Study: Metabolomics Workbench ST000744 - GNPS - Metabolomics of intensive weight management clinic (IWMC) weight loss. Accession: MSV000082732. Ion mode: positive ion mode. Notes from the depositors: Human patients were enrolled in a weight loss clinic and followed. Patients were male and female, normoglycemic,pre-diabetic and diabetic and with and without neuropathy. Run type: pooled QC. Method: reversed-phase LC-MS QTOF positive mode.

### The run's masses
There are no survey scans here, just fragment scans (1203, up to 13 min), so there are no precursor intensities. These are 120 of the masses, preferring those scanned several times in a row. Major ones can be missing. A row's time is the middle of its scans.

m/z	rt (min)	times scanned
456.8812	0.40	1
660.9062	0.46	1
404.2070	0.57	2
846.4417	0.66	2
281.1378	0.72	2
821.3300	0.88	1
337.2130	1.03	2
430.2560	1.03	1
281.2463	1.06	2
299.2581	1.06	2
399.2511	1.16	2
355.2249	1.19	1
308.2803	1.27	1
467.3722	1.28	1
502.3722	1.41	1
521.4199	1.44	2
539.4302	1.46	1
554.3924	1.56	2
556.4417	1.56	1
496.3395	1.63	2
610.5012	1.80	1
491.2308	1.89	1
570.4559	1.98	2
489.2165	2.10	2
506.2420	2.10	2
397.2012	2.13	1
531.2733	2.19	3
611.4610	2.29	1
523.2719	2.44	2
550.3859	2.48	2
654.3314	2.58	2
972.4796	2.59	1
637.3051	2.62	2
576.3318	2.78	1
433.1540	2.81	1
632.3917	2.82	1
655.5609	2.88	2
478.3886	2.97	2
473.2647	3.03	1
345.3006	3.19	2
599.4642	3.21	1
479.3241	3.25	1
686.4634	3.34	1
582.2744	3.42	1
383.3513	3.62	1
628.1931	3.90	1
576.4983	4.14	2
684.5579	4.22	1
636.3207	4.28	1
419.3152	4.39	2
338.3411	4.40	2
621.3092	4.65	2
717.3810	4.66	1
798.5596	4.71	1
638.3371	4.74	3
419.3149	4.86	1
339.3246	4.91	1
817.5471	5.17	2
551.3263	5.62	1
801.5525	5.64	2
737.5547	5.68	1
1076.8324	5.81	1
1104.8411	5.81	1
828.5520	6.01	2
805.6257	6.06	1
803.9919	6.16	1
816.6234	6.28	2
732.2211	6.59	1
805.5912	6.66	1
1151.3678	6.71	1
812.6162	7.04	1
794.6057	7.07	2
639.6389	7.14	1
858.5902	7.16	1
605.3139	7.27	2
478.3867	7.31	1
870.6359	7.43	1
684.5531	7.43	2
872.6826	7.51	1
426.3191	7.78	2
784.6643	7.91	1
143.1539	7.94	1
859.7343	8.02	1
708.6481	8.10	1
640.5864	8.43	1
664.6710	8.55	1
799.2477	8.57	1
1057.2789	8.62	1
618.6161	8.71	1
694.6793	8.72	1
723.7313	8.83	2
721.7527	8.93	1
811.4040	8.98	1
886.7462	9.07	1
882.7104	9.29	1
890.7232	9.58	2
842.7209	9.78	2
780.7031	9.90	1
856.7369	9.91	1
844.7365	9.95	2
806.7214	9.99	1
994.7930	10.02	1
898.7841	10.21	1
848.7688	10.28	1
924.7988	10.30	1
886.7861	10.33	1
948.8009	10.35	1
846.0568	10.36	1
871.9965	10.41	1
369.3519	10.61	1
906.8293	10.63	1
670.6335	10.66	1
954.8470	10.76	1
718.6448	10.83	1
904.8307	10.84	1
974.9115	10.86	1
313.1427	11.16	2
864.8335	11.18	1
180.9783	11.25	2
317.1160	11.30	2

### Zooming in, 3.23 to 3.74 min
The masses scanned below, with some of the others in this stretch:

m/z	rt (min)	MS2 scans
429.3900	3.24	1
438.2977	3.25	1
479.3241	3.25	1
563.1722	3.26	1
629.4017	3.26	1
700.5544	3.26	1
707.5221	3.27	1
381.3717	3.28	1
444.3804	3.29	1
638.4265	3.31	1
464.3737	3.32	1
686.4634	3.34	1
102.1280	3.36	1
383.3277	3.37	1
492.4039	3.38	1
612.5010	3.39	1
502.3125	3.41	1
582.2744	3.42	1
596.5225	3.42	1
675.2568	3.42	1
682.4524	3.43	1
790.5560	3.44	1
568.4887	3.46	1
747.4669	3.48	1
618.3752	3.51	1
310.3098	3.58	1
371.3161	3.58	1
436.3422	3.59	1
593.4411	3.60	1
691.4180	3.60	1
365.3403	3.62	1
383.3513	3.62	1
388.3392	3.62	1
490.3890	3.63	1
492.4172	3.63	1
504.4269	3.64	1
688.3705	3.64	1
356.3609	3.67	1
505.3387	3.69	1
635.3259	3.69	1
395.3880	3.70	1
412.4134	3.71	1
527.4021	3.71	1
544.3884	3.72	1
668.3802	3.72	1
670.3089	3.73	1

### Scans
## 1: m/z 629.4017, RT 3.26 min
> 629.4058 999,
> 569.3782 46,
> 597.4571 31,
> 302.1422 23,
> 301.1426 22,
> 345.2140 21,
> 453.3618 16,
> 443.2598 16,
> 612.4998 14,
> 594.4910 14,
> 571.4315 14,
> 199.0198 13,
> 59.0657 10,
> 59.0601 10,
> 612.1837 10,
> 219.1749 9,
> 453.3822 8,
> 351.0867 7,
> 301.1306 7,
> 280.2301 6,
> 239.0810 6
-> Tentative composition C35H58NaO8+.

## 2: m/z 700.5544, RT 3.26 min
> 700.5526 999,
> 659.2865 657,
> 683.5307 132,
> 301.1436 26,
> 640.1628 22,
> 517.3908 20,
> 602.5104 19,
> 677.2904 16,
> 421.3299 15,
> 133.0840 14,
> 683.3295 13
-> Tentative composition C36H78NO11+.

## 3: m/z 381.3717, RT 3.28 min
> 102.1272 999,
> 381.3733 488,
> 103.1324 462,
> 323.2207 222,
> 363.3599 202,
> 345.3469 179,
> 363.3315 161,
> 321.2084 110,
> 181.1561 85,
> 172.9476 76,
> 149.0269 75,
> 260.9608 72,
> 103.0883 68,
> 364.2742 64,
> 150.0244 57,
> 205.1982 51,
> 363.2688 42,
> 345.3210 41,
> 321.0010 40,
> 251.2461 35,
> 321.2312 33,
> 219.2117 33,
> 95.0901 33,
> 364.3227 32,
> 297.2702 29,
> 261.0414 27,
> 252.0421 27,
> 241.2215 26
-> Tentative composition C25H49O2+.

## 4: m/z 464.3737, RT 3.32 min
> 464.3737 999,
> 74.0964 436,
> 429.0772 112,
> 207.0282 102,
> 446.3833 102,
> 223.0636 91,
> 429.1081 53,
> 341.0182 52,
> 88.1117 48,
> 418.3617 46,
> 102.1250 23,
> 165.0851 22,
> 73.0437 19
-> Tentative composition C28H50NO4+. A better scan would help confirm this.

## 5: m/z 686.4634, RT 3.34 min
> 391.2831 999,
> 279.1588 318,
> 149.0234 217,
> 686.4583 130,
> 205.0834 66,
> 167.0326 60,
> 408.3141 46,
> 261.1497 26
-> Tentative composition C40H64NO8+. This ion alone may not settle the call.
Fragment ions:
- m/z 686.4583 precursor
- m/z 391.2831 C24H39O4+
- m/z 279.1588 C16H23O4+
- m/z 149.0234 C8H5O3+

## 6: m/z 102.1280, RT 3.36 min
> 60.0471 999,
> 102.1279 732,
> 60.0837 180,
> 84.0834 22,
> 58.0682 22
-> Tentative composition C6H16N+.

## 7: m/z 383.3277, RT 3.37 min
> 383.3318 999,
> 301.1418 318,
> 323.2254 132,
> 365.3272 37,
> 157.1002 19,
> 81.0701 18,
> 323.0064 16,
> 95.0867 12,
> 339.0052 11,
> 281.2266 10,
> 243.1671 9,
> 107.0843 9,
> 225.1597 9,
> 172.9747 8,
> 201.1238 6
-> Tentative composition C27H43O+. The call may need more than this one scan.

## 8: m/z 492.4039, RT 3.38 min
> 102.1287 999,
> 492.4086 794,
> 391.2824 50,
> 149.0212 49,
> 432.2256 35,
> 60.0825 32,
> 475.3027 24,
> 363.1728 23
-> Tentative composition C30H54NO4+.
Fragment ions:
- m/z 492.4086 precursor
- m/z 391.2824 C24H39O4+

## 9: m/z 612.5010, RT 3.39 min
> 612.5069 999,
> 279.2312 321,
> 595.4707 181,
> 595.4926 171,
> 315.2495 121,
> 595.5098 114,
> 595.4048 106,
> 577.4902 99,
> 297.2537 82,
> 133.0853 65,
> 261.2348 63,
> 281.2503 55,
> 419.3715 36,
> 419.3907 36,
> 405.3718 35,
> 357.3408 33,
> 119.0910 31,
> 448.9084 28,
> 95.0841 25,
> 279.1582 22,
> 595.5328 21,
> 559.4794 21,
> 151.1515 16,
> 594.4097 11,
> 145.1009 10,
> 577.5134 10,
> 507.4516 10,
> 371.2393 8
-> Tentative composition C32H70NO9+. A better scan would help confirm this.

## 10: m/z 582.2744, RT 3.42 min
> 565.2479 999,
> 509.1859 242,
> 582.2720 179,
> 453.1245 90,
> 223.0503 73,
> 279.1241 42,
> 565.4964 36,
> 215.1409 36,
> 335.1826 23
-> Tentative composition C29H46NO7P2+.
Fragment ions:
- m/z 582.2720 precursor
- m/z 565.2479 C29H43O7P2+ (NH3 lost)
- m/z 509.1859 C25H35O7P2+ (C4H11N lost)
- m/z 453.1245 C21H27O7P2+
- m/z 223.0503 C4H17O6P2+

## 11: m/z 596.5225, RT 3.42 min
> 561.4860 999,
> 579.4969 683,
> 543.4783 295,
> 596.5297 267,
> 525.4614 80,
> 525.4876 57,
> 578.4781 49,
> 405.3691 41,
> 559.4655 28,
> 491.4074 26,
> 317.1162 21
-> Tentative composition C36H70NO5+.
Fragment ions:
- m/z 596.5297 precursor
- m/z 579.4969 C36H67O5+ (NH3 lost)
- m/z 561.4860 C36H65O4+ (H2O + NH3 lost)
- m/z 543.4783 C36H63O3+ (2 H2O + NH3 lost)
- m/z 525.4876 C33H65O4+ (C3H5NO lost)

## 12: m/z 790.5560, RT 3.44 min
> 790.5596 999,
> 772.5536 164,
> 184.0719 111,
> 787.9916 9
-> Tentative composition C42H81NO10P+.
Fragment ions:
- m/z 790.5596 precursor
- m/z 772.5536 C42H79NO9P+ (H2O lost)

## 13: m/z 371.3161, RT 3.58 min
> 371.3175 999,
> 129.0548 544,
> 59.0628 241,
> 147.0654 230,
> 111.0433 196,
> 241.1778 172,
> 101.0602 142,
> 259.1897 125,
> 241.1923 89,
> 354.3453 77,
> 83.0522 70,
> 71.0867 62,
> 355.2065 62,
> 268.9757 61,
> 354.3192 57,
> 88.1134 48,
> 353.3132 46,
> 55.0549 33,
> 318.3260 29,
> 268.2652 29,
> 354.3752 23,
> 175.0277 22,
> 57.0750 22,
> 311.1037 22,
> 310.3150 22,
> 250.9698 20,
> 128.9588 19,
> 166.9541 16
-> Tentatively Di(2-ethylhexyl) adipate, CCCCC(CC)COC(=O)CCCCC(=O)OCC(CC)CCCC (C22H42O4, [M+H]+). A better scan would help confirm this.
Candidates for C22H42O4 [M+H]+, with the chance of each:
- Di(2-ethylhexyl) adipate, CCCCC(CC)COC(=O)CCCCC(=O)OCC(CC)CCCC, p=50%
- Dioctyl adipate, CCCCCCCCOC(=O)CCCCC(=O)OCCCCCCCC, p=11%
- none of these, p=39%
Fragment ions:
- m/z 371.3175 precursor
- m/z 259.1897 C14H27O4+
- m/z 147.0654 C6H11O4+
- m/z 129.0548 C6H9O3+
- m/z 111.0433 C6H7O2+
- m/z 101.0602 C5H9O2+
- m/z 55.0549 C4H7+

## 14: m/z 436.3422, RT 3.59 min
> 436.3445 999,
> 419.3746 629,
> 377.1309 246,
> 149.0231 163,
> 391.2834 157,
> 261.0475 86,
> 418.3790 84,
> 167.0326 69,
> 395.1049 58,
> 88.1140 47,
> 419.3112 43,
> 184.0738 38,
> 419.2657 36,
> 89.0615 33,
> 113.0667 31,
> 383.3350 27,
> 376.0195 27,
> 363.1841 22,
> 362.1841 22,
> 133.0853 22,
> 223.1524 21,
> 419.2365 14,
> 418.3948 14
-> Tentative composition C26H46NO4+. The call may need more than this one scan.

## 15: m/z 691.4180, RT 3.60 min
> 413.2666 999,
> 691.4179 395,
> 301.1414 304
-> Tentative composition C40H60NaO8+. A better scan would help confirm this.
Fragment ions:
- m/z 691.4179 precursor
- m/z 301.1414 C16H22NaO4+

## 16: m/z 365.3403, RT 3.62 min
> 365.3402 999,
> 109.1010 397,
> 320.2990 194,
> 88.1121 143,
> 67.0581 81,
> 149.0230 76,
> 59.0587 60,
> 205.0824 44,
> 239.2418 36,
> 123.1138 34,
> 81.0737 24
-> Tentative composition C24H45O2+. This ion alone may not settle the call.

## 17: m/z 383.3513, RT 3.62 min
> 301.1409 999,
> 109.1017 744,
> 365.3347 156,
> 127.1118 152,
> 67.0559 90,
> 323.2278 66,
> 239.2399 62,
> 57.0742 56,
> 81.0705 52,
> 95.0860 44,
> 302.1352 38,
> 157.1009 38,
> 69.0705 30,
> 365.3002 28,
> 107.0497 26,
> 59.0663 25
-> Tentative composition C24H47O3+.

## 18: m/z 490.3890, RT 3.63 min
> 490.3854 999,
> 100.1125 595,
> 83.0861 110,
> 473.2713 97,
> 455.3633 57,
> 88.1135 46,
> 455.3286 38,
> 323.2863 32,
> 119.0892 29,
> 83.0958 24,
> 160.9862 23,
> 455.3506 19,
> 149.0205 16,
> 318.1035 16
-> Small ions: 100.1125 C6H14N+, 83.0861 C6H11+. Formula candidates: C30H52NO4+ 0.42. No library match.

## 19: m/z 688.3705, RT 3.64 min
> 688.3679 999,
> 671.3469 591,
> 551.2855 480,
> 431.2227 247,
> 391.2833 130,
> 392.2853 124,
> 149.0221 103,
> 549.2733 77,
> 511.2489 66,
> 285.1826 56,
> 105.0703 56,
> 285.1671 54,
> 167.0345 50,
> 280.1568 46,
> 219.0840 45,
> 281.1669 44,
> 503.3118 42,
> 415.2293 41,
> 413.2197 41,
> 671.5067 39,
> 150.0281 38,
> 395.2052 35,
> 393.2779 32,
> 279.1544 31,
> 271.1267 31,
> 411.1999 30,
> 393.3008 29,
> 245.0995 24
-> Mass differences fit NH3 to 671.3469. Small ions: 105.0703 C8H9+. No confident formula. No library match.

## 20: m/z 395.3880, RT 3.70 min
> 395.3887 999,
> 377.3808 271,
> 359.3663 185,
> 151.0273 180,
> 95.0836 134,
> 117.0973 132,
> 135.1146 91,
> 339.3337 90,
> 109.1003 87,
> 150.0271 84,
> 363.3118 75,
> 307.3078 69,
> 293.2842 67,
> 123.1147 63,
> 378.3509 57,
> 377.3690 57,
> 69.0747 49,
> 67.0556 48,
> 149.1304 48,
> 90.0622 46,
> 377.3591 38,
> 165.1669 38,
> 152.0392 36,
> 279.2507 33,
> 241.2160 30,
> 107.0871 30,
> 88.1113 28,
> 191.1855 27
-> The ion is C26H51O2+.

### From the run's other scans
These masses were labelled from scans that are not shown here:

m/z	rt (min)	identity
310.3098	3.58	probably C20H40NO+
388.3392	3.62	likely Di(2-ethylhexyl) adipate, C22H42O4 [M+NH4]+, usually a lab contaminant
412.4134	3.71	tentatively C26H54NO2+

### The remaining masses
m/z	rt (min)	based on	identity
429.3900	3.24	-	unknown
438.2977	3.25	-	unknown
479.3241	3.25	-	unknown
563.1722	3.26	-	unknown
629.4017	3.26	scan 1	tentatively C35H58NaO8+
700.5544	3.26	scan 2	tentatively C36H78NO11+
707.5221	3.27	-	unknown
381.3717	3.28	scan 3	tentatively C25H49O2+
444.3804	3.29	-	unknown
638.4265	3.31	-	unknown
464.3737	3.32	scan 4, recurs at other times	tentatively C28H50NO4+ (perhaps background, or a peak's tail)
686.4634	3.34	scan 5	tentatively C40H64NO8+
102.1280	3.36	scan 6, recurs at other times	tentatively C6H16N+ (perhaps background, or a peak's tail)
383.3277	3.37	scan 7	tentatively C27H43O+
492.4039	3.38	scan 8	tentatively C30H54NO4+
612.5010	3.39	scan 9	tentatively C32H70NO9+
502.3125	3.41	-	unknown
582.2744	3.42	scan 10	tentatively C29H46NO7P2+
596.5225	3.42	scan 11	tentatively C36H70NO5+
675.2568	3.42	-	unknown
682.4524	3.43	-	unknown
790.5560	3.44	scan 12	tentatively C42H81NO10P+
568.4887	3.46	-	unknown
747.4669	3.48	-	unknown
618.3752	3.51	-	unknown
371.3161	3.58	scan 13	tentatively Di(2-ethylhexyl) adipate, C22H42O4 [M+H]+, usually a lab contaminant
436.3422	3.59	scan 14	tentatively C26H46NO4+
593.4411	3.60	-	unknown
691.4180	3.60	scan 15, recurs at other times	tentatively C40H60NaO8+ (perhaps background, or a peak's tail)
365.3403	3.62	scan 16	tentatively C24H45O2+
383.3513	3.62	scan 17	tentatively C24H47O3+
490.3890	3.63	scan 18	unknown
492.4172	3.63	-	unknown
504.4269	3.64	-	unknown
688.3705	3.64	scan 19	unknown
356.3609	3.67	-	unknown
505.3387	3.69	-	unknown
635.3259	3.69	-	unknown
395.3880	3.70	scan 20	probably C26H51O2+
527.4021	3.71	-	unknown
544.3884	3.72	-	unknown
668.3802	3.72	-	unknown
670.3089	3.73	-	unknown